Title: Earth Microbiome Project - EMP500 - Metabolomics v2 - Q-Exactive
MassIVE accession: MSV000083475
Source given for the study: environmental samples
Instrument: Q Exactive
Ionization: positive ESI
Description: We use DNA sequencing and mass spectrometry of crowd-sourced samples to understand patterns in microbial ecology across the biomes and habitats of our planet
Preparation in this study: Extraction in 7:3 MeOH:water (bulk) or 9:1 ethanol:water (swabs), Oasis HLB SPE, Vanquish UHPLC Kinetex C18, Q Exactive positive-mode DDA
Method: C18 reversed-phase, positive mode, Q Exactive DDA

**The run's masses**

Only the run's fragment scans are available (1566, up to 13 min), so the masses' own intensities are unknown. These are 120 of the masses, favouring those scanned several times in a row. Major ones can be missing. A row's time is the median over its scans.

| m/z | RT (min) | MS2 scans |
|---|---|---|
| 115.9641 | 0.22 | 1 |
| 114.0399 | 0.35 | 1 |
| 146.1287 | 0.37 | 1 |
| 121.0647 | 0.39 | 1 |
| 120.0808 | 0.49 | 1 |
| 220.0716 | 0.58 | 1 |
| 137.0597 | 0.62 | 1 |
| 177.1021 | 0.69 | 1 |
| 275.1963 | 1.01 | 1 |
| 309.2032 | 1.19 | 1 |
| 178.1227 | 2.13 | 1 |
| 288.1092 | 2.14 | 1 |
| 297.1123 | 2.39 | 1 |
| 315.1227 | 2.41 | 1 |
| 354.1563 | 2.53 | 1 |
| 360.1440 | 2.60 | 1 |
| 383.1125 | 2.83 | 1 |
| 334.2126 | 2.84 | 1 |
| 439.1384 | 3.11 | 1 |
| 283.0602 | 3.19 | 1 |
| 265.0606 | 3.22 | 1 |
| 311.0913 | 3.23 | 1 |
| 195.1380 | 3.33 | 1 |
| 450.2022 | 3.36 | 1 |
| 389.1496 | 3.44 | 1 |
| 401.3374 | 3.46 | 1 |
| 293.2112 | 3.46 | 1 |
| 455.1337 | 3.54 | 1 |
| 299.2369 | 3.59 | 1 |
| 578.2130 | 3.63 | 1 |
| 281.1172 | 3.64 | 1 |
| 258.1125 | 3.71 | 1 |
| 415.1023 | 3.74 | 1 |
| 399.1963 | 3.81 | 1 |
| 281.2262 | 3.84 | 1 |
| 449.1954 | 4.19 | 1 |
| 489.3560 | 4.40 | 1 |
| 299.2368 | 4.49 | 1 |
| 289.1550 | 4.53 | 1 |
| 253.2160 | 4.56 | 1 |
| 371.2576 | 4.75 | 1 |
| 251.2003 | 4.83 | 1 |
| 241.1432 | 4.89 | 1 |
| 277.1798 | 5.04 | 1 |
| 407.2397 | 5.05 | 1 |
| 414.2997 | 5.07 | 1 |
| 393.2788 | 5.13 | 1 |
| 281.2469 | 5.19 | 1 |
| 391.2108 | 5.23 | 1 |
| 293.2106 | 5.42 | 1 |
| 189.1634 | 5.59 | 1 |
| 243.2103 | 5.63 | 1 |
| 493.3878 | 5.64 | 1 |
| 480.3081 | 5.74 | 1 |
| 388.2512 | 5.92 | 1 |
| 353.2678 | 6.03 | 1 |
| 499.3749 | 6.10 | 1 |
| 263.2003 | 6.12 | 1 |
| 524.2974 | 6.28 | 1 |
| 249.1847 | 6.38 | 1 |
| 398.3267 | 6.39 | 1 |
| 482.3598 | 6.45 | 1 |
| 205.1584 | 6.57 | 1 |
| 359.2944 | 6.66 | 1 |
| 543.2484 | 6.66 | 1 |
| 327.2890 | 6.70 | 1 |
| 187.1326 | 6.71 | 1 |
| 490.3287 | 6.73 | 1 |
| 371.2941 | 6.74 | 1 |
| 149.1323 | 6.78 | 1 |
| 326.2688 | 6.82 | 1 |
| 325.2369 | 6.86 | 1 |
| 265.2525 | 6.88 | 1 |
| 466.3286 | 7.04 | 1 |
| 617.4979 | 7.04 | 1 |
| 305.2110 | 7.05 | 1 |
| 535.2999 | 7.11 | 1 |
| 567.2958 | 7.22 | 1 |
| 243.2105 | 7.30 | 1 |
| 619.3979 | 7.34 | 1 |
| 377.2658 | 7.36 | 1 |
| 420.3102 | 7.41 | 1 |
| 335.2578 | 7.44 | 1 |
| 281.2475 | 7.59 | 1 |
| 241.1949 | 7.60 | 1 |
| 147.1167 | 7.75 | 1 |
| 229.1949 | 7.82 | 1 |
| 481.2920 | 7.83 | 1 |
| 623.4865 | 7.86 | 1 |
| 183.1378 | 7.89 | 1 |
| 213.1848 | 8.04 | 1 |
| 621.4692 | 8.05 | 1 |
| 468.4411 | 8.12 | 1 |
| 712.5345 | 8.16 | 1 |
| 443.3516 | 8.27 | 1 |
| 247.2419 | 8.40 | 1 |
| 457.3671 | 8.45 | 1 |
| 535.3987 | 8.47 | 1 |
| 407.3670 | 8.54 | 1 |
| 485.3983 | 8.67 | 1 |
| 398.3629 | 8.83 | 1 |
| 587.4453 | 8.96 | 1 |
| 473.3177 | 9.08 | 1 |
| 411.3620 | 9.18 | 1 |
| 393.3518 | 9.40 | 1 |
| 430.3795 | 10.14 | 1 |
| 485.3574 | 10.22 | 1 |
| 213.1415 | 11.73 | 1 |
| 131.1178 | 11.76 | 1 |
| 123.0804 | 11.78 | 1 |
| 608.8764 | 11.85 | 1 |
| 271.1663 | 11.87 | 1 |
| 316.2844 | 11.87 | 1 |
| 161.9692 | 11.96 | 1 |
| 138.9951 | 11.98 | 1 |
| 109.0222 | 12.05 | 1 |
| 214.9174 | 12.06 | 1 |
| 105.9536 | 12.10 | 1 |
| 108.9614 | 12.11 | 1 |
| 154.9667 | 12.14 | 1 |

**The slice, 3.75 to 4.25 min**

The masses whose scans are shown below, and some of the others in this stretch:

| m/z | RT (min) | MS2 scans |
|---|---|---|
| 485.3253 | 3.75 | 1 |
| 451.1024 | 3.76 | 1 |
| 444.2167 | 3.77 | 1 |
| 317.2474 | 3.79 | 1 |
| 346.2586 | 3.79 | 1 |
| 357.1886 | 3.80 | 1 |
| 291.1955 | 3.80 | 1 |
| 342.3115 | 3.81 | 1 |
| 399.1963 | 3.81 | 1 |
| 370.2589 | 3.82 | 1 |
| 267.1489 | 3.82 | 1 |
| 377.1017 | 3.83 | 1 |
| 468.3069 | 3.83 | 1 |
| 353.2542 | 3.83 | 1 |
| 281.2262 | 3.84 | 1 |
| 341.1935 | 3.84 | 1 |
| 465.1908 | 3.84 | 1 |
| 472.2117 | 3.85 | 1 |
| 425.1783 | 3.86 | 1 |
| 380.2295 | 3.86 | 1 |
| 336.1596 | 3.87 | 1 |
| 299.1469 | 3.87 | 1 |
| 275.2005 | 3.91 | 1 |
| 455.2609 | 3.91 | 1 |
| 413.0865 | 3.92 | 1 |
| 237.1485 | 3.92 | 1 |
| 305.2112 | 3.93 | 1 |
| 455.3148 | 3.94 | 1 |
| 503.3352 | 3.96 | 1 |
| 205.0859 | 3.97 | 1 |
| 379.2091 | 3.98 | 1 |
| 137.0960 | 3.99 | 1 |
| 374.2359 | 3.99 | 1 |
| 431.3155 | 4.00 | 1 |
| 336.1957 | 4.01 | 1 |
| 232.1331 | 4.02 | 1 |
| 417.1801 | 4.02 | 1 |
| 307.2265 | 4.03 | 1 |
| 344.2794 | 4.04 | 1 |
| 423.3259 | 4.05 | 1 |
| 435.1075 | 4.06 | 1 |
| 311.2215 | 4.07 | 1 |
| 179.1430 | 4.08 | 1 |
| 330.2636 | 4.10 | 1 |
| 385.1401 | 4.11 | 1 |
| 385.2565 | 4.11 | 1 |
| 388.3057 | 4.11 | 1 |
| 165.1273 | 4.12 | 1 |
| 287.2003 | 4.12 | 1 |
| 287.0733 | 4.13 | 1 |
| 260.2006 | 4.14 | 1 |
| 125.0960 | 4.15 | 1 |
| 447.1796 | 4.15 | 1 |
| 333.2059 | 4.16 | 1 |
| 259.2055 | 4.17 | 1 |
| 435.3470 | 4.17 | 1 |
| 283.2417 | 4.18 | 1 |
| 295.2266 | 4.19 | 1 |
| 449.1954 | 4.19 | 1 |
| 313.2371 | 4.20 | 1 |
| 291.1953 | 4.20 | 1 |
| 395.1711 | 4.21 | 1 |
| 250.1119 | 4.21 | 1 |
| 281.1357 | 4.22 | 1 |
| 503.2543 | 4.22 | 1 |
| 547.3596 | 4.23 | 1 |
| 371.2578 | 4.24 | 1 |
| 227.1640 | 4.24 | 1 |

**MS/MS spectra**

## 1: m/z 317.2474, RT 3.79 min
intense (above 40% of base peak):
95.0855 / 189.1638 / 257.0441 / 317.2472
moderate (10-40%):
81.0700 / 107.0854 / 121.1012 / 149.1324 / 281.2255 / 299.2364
Ion formula C21H33O2+; adduct and structure open. Class: Steroids and steroid derivatives.
Possible structures for C21H32O2 [M+H]+ (probability): 23% CC(=O)C1=CCC2C3CCC4CC(O)CCC4(C)C3CCC12C; 3% CC(=O)C1CC(=O)C2C3CCC4CCCCC4(C)C3CCC12C; 74% none of these
Peaks: 317.2472: precursor; 299.2364: C21H31O+ (loss of H2O); 281.2255: C21H29+ (loss of 2 H2O); 189.1638: C14H21+ (loss of C7H12O2); 107.0854: C8H11+; 95.0855: C7H11+; 81.0700: C6H9+

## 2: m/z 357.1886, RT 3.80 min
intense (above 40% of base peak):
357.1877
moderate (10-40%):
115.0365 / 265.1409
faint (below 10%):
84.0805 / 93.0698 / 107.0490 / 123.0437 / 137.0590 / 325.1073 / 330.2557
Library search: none. Formula: undetermined. Small ions: 123.0437 C7H7O2+, 107.0490 C7H7O+, 93.0698 C7H9+, 84.0805 C5H10N+.

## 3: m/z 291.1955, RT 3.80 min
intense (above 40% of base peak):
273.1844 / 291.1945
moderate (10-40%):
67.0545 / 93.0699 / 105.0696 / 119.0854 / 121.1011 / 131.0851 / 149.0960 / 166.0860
Ion formula C18H27O3+; adduct and structure open.
Peaks: 291.1945: precursor; 273.1844: C18H25O2+ (loss of H2O); 149.0960: C10H13O+ (loss of C8H14O2); 131.0851: C10H11+ (loss of C8H16O3); 119.0854: C9H11+ (loss of C9H16O3); 105.0696: C8H9+ (loss of C10H18O3); 93.0699: C7H9+ (loss of C11H18O3); 67.0545: C5H7+

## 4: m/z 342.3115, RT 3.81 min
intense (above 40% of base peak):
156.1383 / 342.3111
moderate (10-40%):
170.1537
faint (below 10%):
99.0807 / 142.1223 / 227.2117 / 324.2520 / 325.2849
Likely formula C19H39N3O2 ([M+H]+, ion C19H40N3O2+).
Peaks: 342.3111: precursor; 170.1537: C10H20NO+ (loss of C9H20N2O); 156.1383: C9H18NO+ (loss of C10H22N2O); 99.0807: C6H11O+

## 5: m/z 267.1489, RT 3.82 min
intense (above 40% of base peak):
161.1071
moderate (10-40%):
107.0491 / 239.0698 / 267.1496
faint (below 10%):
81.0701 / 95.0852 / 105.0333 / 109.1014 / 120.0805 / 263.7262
The ion is best explained as C17H19N2O+.
Peaks: 267.1496: precursor; 161.1071: C10H13N2+ (loss of C7H6O); 120.0805: C8H10N+ (loss of C9H9NO); 107.0491: C7H7O+ (loss of C10H12N2); 105.0333: C7H5O+ (loss of C10H14N2)

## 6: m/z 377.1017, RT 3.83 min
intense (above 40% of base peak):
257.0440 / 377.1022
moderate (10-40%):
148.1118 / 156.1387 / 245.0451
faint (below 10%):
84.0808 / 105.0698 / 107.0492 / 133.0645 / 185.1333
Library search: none. Formula: undetermined. Small ions: 156.1387 C9H18NO+, 148.1118 C10H14N+, 107.0492 C7H7O+, 105.0698 C8H9+, 84.0808 C5H10N+.

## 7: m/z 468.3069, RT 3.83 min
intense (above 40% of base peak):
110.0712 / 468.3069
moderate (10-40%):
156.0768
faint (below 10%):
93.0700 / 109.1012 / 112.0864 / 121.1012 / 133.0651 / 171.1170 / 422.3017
Ion formula C24H42N3O6+; adduct and structure open.
Possible structures for C24H41N3O6 [M+H]+ (probability): 10% O=C(O)CCCCCCCCCCCCCCCC(O)C(=O)NC(Cc1cnc[nH]1)C(=O)O (in silico); 5% CCCCCCCCC1OOC(CCCCCCCC(=O)NC(Cc2cnc[nH]2)C(=O)O)O1 (in silico); 85% none of these
Peaks: 468.3069: precursor; 422.3017: C23H40N3O4+ (loss of CH2O2); 171.1170: C13H15+; 156.0768: C6H10N3O2+; 133.0651: C9H9O+; 112.0864: C5H10N3+; 110.0712: C5H8N3+; 109.1012: C8H13+; 93.0700: C7H9+

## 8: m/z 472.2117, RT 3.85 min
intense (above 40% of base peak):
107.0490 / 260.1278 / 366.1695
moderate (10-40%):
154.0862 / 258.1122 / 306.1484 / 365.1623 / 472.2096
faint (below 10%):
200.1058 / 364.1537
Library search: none. Candidate ion formulas, none certain: C29H30NO5+, score 0.86. The first would be C29H29NO5 as [M+H]+. Under C29H30NO5+: assigned product ions: 366.1695 C22H24NO4+, 364.1537 C22H22NO4+, 306.1484 C20H20NO2+, 260.1278 C15H18NO3+, 258.1122 C15H16NO3+, 154.0862 C8H12NO2+, 107.0490 C7H7O+.

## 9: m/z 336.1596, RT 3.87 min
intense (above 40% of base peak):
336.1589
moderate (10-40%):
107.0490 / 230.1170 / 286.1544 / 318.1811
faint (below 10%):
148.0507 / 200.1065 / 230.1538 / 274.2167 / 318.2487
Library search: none. Formula: undetermined. Small ions: 107.0490 C7H7O+.

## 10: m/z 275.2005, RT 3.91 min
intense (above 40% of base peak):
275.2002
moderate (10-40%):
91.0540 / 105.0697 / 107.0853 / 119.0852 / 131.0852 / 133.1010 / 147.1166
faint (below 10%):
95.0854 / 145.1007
Ion formula C18H27O2+; adduct and structure open. Class: Fatty Acyls.
Peaks: 275.2002: precursor; 145.1007: C11H13+ (loss of C7H14O2); 131.0852: C10H11+ (loss of C8H16O2); 119.0852: C9H11+ (loss of C9H16O2); 107.0853: C8H11+ (loss of C10H16O2); 105.0697: C8H9+ (loss of C10H18O2); 95.0854: C7H11+ (loss of C11H16O2); 91.0540: C7H7+ (loss of C11H20O2)

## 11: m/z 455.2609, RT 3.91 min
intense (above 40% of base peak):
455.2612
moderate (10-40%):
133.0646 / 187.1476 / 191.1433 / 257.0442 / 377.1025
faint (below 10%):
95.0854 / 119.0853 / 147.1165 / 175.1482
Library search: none. Formula: undetermined. Small ions: 119.0853 C9H11+, 95.0854 C7H11+.

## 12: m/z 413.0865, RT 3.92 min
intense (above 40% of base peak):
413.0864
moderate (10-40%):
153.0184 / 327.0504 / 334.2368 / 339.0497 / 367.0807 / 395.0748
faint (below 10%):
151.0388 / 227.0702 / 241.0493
Ion formula C21H17O9+; adduct and structure open.
Peaks: 413.0864: precursor; 395.0748: C21H15O8+ (loss of H2O); 367.0807: C20H15O7+ (loss of CH2O2); 339.0497: C18H11O7+ (loss of C3H6O2); 327.0504: C17H11O7+ (loss of C4H6O2); 241.0493: C14H9O4+ (loss of C7H8O5); 227.0702: C14H11O3+ (loss of C7H6O6); 153.0184: C7H5O4+; 151.0388: C8H7O3+

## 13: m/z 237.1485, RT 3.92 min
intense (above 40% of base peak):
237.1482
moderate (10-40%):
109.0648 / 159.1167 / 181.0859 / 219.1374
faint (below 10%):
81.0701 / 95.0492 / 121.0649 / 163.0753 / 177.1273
Likely formula C14H20O3 ([M+H]+, ion C14H21O3+).
Peaks: 237.1482: precursor; 219.1374: C14H19O2+ (loss of H2O); 181.0859: C10H13O3+ (loss of C4H8); 177.1273: C12H17O+ (loss of C2H4O2); 163.0753: C10H11O2+ (loss of C4H10O); 159.1167: C12H15+ (loss of C2H6O3); 121.0649: C8H9O+ (loss of C6H12O2); 109.0648: C7H9O+ (loss of C7H12O2); 95.0492: C6H7O+ (loss of C8H14O2); 81.0701: C6H9+ (loss of C8H12O3)

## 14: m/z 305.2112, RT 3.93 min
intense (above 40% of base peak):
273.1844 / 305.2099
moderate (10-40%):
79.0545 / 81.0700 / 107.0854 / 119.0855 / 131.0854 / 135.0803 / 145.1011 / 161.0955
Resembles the [M+H-H2O]+ spectrum of FA 18:3;O2 (m/z 293.2111); the precursor differs by +C. Ion formula C19H29O3+. Treat the relationship as a lead only.
Peaks: 305.2099: precursor; 161.0955: C11H13O+ (loss of C8H16O2); 145.1011: C11H13+ (loss of C8H16O3); 135.0803: C9H11O+ (loss of C10H18O2); 131.0854: C10H11+ (loss of C9H18O3); 119.0855: C9H11+ (loss of C10H18O3); 107.0854: C8H11+ (loss of C11H18O3); 81.0700: C6H9+; 79.0545: C6H7+

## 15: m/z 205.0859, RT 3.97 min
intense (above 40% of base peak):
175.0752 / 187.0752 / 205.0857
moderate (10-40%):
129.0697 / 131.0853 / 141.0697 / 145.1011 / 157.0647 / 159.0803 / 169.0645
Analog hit: 1-[3-hydroxy-2-(2-hydroxypropan-2-yl)-2,3-dihydro-1-benzofuran-5-yl]ethanone | CC(=O)c1ccc2c(c1)C(O)C(C(C)(C)O)O2 | [M+H-H2O]+ | delta -14.0157 | -CH2. That gives C12H13O3+. The scaffold is a hypothesis.
Peaks: 205.0857: precursor; 187.0752: C12H11O2+ (loss of H2O); 175.0752: C11H11O2+ (loss of CH2O); 169.0645: C12H9O+ (loss of 2 H2O); 159.0803: C11H11O+ (loss of CH2O2); 157.0647: C11H9O+ (loss of CH4O2); 141.0697: C11H9+ (loss of CH2O2 + H2O); 131.0853: C10H11+ (loss of C2H2O3); 129.0697: C10H9+ (loss of C2H4O3)

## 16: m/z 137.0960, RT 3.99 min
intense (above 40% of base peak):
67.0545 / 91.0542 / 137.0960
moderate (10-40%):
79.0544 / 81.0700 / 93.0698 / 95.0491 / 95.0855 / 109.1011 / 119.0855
Ion formula C9H13O+; adduct and structure open.
Possible structures for C9H12O [M+H]+ (probability): 6% 1-(cyclopenten-1-yl)but-3-en-2-one, C=CC(=O)CC1=CCCC1; 5% nonatrienal, CCC=CC=CC=CC=O; 89% none of these
Peaks: 137.0960: precursor; 119.0855: C9H11+ (loss of H2O); 109.1011: C8H13+ (loss of CO); 95.0855: C7H11+ (loss of C2H2O); 95.0491: C6H7O+ (loss of C3H6); 93.0698: C7H9+ (loss of C2H4O); 91.0542: C7H7+ (loss of C2H6O); 81.0700: C6H9+ (loss of C3H4O); 79.0544: C6H7+ (loss of C3H6O); 67.0545: C5H7+ (loss of C4H6O)

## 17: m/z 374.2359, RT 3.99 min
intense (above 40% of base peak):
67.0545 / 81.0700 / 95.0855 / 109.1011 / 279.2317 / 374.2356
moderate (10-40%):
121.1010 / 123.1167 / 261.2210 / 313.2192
Best formula C19H35NO4S as [M+H]+; not identified further.
Peaks: 374.2356: precursor; 313.2192: C18H33O2S+ (loss of CH3NO2); 279.2317: C18H31O2+ (loss of CH5NO2S); 261.2210: C18H29O+; 109.1011: C8H13+; 95.0855: C7H11+; 81.0700: C6H9+; 67.0545: C5H7+

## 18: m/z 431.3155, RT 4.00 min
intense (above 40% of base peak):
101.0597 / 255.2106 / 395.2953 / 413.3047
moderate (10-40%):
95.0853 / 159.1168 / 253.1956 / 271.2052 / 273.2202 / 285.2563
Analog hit: Tigogenin | CC1CCC2(OC1)OC1CC3C4CCC5CC(O)CCC5(C)C4CCC3(C)C1C2C | [M+H-H2O]+ | delta +31.9898 | +O2. Ion formula C27H43O4+. Treat the relationship as a lead only.
Peaks: 413.3047: C27H41O3+ (loss of H2O); 255.2106: C19H27+ (loss of C8H16O4); 159.1168: C12H15+; 101.0597: C5H9O2+; 95.0853: C7H11+

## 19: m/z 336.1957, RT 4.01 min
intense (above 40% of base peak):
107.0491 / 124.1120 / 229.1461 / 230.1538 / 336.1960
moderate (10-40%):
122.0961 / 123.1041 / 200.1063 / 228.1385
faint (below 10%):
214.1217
Best ion formula, uncertain: C22H26NO2+.
Peaks: 336.1960: precursor; 230.1538: C15H20NO+ (loss of C7H6O); 229.1461: C15H19NO+•; 228.1385: C15H18NO+ (loss of C7H8O); 214.1217: C14H16NO+ (loss of C8H10O); 200.1063: C13H14NO+ (loss of C9H12O); 124.1120: C8H14N+; 122.0961: C8H12N+; 107.0491: C7H7O+

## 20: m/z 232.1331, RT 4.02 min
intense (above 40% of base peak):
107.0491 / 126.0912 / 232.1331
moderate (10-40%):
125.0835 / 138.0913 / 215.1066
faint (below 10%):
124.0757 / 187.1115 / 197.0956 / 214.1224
Likely formula C14H17NO2 ([M+H]+, ion C14H18NO2+).
Peaks: 232.1331: precursor; 215.1066: C14H15O2+ (loss of NH3); 214.1224: C14H16NO+ (loss of H2O); 138.0913: C8H12NO+ (loss of C6H6O); 126.0912: C7H12NO+ (loss of C7H6O); 124.0757: C7H10NO+ (loss of C7H8O); 107.0491: C7H7O+ (loss of C7H11NO)

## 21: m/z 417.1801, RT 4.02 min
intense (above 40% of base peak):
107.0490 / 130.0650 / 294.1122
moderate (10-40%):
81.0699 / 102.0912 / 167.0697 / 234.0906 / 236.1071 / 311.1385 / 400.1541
Likely formula C25H24N2O4 ([M+H]+, ion C25H25N2O4+).
Peaks: 400.1541: C25H22NO4+ (loss of NH3); 311.1385: C18H19N2O3+ (loss of C7H6O); 294.1122: C18H16NO3+ (loss of C7H9NO); 236.1071: C16H14NO+ (loss of C9H11NO3); 234.0906: C16H12NO+ (loss of C9H13NO3); 167.0697: C9H11O3+; 130.0650: C9H8N+; 107.0490: C7H7O+; 102.0912: C5H12NO+; 81.0699: C6H9+

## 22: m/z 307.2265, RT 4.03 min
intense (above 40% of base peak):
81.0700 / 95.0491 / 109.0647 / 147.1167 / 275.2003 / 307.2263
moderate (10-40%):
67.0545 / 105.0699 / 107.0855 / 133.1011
Ion formula C19H31O3+; adduct and structure open.
Peaks: 307.2263: precursor; 275.2003: C18H27O2+ (loss of CH4O); 109.0647: C7H9O+ (loss of C12H22O2); 107.0855: C8H11+; 105.0699: C8H9+; 95.0491: C6H7O+; 81.0700: C6H9+; 67.0545: C5H7+

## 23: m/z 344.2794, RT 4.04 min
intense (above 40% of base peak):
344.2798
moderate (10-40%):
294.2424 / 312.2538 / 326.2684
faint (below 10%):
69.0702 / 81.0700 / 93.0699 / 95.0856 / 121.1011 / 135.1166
Ion formula C19H38NO4+; adduct and structure open.
Peaks: 344.2798: precursor; 326.2684: C19H36NO3+ (loss of H2O); 312.2538: C18H34NO3+ (loss of CH4O); 294.2424: C18H32NO2+; 95.0856: C7H11+; 93.0699: C7H9+; 81.0700: C6H9+; 69.0702: C5H9+

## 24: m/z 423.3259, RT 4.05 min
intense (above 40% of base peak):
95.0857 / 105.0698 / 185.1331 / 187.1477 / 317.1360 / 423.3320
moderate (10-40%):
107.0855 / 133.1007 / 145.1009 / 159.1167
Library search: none. Formula: undetermined. Small ions: 159.1167 C12H15+, 145.1009 C11H13+, 107.0855 C8H11+, 105.0698 C8H9+, 95.0857 C7H11+.

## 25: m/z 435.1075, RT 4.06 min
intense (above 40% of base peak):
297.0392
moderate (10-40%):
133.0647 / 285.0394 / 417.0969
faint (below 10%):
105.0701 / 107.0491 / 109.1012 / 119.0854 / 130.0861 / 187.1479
Best ion formula, uncertain: C24H19O8+.
Peaks: 417.0969: C24H17O7+ (loss of H2O); 297.0392: C16H9O6+ (loss of C8H10O2); 285.0394: C15H9O6+ (loss of C9H10O2); 133.0647: C9H9O+; 119.0854: C9H11+; 107.0491: C7H7O+; 105.0701: C8H9+

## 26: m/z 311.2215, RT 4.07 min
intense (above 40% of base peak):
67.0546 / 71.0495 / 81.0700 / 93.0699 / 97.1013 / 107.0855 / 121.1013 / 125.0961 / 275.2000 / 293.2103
Ion formula C18H31O4+; adduct and structure open. Class: Fatty Acyls.
Peaks: 293.2103: C18H29O3+ (loss of H2O); 275.2000: C18H27O2+ (loss of 2 H2O); 125.0961: C8H13O+ (loss of C10H18O3); 107.0855: C8H11+; 97.1013: C7H13+; 93.0699: C7H9+; 81.0700: C6H9+; 71.0495: C4H7O+; 67.0546: C5H7+

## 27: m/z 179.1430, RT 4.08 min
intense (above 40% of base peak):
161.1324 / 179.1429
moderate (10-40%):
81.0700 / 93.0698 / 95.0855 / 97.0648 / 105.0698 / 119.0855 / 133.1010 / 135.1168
Level 3: related to the [M+H-2H2O]+ ion of 12-Hydroxy lauric acid, O=C(O)CCCCCCCCCCCO, with -H2 (-2.0157 Da). That gives C12H19O+.
Peaks: 179.1429: precursor; 161.1324: C12H17+ (loss of H2O); 119.0855: C9H11+ (loss of C3H8O); 105.0698: C8H9+ (loss of C4H10O); 97.0648: C6H9O+ (loss of C6H10); 95.0855: C7H11+ (loss of C5H8O); 93.0698: C7H9+ (loss of C5H10O); 81.0700: C6H9+ (loss of C6H10O)

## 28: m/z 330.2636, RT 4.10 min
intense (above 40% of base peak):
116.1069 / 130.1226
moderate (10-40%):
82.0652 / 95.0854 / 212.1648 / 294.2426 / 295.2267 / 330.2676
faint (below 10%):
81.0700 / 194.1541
Ion formula C18H36NO4+; adduct and structure open.
Peaks: 295.2267: C18H31O3+ (loss of H2O + NH3); 294.2426: C18H32NO2+ (loss of 2 H2O); 212.1648: C12H22NO2+ (loss of C6H14O2); 130.1226: C7H16NO+; 116.1069: C6H14NO+; 95.0854: C7H11+; 82.0652: C5H8N+; 81.0700: C6H9+

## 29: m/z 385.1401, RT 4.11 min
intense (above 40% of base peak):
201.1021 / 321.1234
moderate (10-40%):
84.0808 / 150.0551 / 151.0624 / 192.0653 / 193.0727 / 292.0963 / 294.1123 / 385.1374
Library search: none. Candidate ion formulas, none certain: C20H21N2O6+, score 0.44. Losses from the precursor: CH2O2 + H2O to 321.1234. Small ions: 84.0808 C5H10N+.

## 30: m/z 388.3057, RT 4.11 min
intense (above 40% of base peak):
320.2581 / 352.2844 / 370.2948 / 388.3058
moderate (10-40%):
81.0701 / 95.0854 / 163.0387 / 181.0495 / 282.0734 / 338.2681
Likely formula C21H41NO5 ([M+H]+, ion C21H42NO5+).
Peaks: 388.3058: precursor; 370.2948: C21H40NO4+ (loss of H2O); 352.2844: C21H38NO3+ (loss of 2 H2O); 338.2681: C20H36NO3+; 320.2581: C20H34NO2+; 95.0854: C7H11+; 81.0701: C6H9+

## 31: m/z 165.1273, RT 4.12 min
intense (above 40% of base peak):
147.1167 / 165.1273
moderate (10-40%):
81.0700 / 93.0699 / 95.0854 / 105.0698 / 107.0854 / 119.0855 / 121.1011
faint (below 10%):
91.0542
Ion formula C11H17O+; adduct and structure open. Class: Organooxygen compounds.
Peaks: 165.1273: precursor; 119.0855: C9H11+ (loss of C2H6O); 107.0854: C8H11+ (loss of C3H6O); 105.0698: C8H9+ (loss of C3H8O); 95.0854: C7H11+ (loss of C4H6O); 93.0699: C7H9+ (loss of C4H8O); 91.0542: C7H7+ (loss of C4H10O); 81.0700: C6H9+ (loss of C5H8O)

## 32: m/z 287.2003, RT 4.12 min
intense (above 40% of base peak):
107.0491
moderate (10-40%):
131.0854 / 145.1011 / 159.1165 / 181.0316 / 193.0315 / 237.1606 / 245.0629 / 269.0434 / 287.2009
Ion formula C19H27O2+; adduct and structure open.
Possible structures for C19H26O2 [M+H]+ (probability): 9% [(2E,4E,8E,10E)-heptadeca-2,4,8,10-tetraen-6-ynyl] acetate, CCCCCCC=CC=CC#CC=CC=CCOC(C)=O; 4% COC(C=CC1=C(C)CCCC1(C)C)=CC=CC=CC=O; 87% none of these
Peaks: 287.2009: precursor; 159.1165: C12H15+ (loss of C7H12O2); 145.1011: C11H13+ (loss of C8H14O2); 131.0854: C10H11+ (loss of C9H16O2); 107.0491: C7H7O+ (loss of C12H20O)

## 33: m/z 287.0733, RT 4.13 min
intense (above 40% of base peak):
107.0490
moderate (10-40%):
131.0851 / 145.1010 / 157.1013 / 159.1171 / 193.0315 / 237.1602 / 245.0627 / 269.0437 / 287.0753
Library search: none. Candidate ion formulas, none certain: C16H15O3S+, score 0.73. Under C16H15O3S+: assigned product ions: 245.0627 C14H13O2S+, 193.0315 C10H9O2S+, 157.1013 C12H13+, 131.0851 C10H11+, 107.0490 C7H7O+. Losses from the precursor: C2H2O to 245.0627.

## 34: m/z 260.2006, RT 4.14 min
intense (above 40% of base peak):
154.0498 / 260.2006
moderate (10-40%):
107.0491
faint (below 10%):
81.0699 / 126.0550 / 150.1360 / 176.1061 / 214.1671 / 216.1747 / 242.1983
Ion formula C17H26NO+; adduct and structure open. This scan alone may not settle the call.

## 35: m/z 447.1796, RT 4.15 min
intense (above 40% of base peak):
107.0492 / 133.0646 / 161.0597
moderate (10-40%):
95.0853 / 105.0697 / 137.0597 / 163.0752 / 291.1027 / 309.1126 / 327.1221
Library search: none. Candidate ion formulas, none certain: C27H27O6+, score 0.75. Under C27H27O6+: peaks explained: 327.1221 C19H19O5+, 309.1126 C19H17O4+, 163.0752 C10H11O2+, 161.0597 C10H9O2+, 137.0597 C8H9O2+, 133.0646 C9H9O+, 107.0492 C7H7O+, 105.0697 C8H9+, 95.0853 C7H11+.

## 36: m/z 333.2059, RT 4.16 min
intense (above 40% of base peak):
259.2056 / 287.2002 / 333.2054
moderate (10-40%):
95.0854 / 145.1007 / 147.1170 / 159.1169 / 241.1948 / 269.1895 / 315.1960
Likely formula C20H28O4 ([M+H]+, ion C20H29O4+).
Possible structures for C20H28O4 [M+H]+ (probability): 13% Gibberellin A12, C=C1CC23CC1CCC2C1(C)CCCC(C)(C(=O)O)C1C3C(=O)O; 3% CC12CCC3C(CCC4C(C)(C(=O)O)CCCC43C)(C1)C(=O)C2=O; 84% none of these
Peaks: 333.2054: precursor; 315.1960: C20H27O3+ (loss of H2O); 287.2002: C19H27O2+ (loss of CH2O2); 269.1895: C19H25O+ (loss of CH2O2 + H2O); 259.2056: C18H27O+ (loss of C2H2O3); 241.1948: C18H25+ (loss of C2H4O4); 159.1169: C12H15+ (loss of C8H14O4); 145.1007: C11H13+ (loss of C9H16O4); 95.0854: C7H11+

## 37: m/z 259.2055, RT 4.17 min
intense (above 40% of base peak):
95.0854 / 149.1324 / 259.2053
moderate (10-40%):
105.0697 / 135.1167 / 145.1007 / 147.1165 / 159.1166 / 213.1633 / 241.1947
Ion formula C18H27O+; adduct and structure open.
Peaks: 259.2053: precursor; 241.1947: C18H25+ (loss of H2O); 213.1633: C16H21+ (loss of C2H6O); 159.1166: C12H15+ (loss of C6H12O); 145.1007: C11H13+ (loss of C7H14O); 105.0697: C8H9+ (loss of C10H18O); 95.0854: C7H11+ (loss of C11H16O)

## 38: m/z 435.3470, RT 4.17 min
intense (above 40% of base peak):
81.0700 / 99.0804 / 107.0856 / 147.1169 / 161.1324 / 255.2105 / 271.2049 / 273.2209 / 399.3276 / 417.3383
Likely formula C27H46O4 ([M+H]+, ion C27H47O4+). Class: Steroids and steroid derivatives.
Peaks: 273.2209: C19H29O+ (loss of C8H18O3); 161.1324: C12H17+; 107.0856: C8H11+; 99.0804: C6H11O+; 81.0700: C6H9+

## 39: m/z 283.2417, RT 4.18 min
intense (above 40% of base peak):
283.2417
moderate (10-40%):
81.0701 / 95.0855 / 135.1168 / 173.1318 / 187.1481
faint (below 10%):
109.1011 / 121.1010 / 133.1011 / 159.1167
Ion formula C21H31+; adduct and structure open.
Possible structures for C21H34O2 [M+H-2H2O]+ (probability): 40% 3alpha-hydroxy-5alpha-pregnan-20-one, CC(=O)C1CCC2C3CCC4CC(O)CCC4(C)C3CCC12C; 16% C=CC1CCC2C3C(O)CC4CC(O)CCC4(C)C3CCC12C; 8% C=CC1CCC2C3CCC4CC(O)CCC4(C)C3CC(O)C12C; 3% C=CC1CCC2C3CC(O)C4CC(O)CCC4(C)C3CCC12C (in silico); 33% none of these
Peaks: 283.2417: precursor; 187.1481: C14H19+ (loss of C7H12); 173.1318: C13H17+ (loss of C8H14); 159.1167: C12H15+ (loss of C9H16); 109.1011: C8H13+ (loss of C13H18); 95.0855: C7H11+ (loss of C14H20); 81.0701: C6H9+

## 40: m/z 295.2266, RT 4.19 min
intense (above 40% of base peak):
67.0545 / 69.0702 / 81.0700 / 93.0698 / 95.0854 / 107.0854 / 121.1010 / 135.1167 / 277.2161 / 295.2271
Ion formula C18H31O3+; adduct and structure open.
Peaks: 295.2271: precursor; 277.2161: C18H29O2+ (loss of H2O); 107.0854: C8H11+ (loss of C10H20O3); 95.0854: C7H11+; 93.0698: C7H9+; 81.0700: C6H9+; 69.0702: C5H9+; 67.0545: C5H7+

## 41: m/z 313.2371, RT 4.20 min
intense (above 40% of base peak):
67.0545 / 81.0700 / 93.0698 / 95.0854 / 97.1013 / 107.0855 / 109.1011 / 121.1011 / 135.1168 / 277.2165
A weak lead: FA 18:1;O3, C18H34O5, [M+H-H2O]+.
Peaks: 277.2165: C18H29O2+ (loss of 2 H2O); 109.1011: C8H13+; 107.0855: C8H11+; 97.1013: C7H13+; 95.0854: C7H11+; 93.0698: C7H9+; 81.0700: C6H9+; 67.0545: C5H7+

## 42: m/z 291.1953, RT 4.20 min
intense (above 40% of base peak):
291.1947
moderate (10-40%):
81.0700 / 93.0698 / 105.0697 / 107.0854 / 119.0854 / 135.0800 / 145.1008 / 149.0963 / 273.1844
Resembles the [M+H-2H2O]+ spectrum of FA 18:2;O3 (m/z 293.2111); the precursor differs by -H2. Ion formula C18H27O3+. The link is tentative.
Peaks: 291.1947: precursor; 273.1844: C18H25O2+ (loss of H2O); 149.0963: C10H13O+ (loss of C8H14O2); 145.1008: C11H13+ (loss of C7H14O3); 135.0800: C9H11O+ (loss of C9H16O2); 119.0854: C9H11+ (loss of C9H16O3); 107.0854: C8H11+ (loss of C10H16O3); 105.0697: C8H9+ (loss of C10H18O3); 93.0698: C7H9+ (loss of C11H18O3); 81.0700: C6H9+

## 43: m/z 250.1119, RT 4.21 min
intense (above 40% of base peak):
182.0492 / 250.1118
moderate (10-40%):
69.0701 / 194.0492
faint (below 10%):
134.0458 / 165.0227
Ion formula C11H16N5S+; adduct and structure open.
Peaks: 250.1118: precursor; 194.0492: C7H8N5S+ (loss of C4H8); 182.0492: C6H8N5S+ (loss of C5H8); 69.0701: C5H9+ (loss of C6H7N5S)

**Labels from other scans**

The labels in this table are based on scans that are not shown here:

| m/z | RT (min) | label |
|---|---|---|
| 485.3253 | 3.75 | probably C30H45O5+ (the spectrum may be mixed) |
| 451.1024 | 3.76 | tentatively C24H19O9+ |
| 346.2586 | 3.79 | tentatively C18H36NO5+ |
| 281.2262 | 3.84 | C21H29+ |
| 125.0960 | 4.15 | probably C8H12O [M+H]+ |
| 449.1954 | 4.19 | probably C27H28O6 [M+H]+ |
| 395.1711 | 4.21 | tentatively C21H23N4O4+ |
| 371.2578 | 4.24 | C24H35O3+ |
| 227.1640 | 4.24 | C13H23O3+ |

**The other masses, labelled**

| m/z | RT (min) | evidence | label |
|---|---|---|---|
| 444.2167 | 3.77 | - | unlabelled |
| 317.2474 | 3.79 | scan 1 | C21H33O2+ |
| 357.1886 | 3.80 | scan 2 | unlabelled |
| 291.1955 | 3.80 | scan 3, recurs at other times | C18H27O3+ (perhaps background, or a peak's tail) |
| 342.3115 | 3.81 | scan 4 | probably C19H39N3O2 [M+H]+ |
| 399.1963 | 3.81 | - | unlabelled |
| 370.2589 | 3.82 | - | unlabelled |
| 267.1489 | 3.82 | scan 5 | C17H19N2O+ |
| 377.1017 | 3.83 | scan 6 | unlabelled |
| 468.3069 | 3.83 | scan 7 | C24H42N3O6+ |
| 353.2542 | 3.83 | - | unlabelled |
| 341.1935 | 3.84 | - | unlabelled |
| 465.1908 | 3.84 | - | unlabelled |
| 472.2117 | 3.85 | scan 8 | unlabelled |
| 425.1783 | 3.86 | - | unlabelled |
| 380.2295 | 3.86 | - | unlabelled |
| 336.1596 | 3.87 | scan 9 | unlabelled |
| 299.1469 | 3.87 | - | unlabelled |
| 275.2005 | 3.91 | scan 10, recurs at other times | C18H27O2+ (perhaps background, or a peak's tail) |
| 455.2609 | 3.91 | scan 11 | unlabelled |
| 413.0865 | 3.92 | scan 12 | C21H17O9+ |
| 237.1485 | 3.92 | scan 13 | probably C14H20O3 [M+H]+ |
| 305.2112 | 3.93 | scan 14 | C19H29O3+ |
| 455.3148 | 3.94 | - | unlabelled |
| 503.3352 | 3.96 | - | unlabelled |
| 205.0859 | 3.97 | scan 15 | C12H13O3+ |
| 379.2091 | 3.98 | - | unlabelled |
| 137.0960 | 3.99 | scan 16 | C9H13O+ |
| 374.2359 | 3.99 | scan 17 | probably C19H35NO4S [M+H]+ |
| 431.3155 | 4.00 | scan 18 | C27H43O4+ |
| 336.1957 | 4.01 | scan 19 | tentatively C22H26NO2+ |
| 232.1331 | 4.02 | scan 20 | probably C14H17NO2 [M+H]+ |
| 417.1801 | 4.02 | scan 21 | probably C25H24N2O4 [M+H]+ |
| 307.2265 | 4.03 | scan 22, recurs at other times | C19H31O3+ (perhaps background, or a peak's tail) |
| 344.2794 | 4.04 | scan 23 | C19H38NO4+ |
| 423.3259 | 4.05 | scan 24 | unlabelled |
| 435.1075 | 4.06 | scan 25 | tentatively C24H19O8+ |
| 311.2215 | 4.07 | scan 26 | C18H31O4+ |
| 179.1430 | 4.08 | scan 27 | C12H19O+ |
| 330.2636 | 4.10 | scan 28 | C18H36NO4+ |
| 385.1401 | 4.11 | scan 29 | unlabelled |
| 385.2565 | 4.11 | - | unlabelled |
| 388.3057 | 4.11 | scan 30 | probably C21H41NO5 [M+H]+ |
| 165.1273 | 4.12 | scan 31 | C11H17O+ |
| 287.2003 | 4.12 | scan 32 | C19H27O2+ |
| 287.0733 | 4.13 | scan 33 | unlabelled |
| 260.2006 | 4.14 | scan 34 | probably C17H26NO+ |
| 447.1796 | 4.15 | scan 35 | unlabelled |
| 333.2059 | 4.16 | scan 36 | probably C20H28O4 [M+H]+ |
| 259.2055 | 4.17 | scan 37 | C18H27O+ |
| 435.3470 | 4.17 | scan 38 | probably C27H46O4 [M+H]+ |
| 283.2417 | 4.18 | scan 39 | C21H31+ |
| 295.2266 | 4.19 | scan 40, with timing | probably [M+H-2H2O]+ of the molecule that gives 313.2371 (tentatively FA 18:1;O3) |
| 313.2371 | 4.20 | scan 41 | tentatively FA 18:1;O3, C18H34O5 [M+H-H2O]+ |
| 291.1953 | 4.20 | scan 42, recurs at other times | C18H27O3+ (perhaps background, or a peak's tail) |
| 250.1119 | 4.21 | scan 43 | C11H16N5S+ |
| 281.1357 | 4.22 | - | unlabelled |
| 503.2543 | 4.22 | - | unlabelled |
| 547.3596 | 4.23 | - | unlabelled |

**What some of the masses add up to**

- At 4.20 min, 2 masses probably come from one molecule, tentatively FA 18:1;O3 (C18H34O5): 313.2371 [M+H-H2O]+ and 295.2266 [M+H-2H2O]+.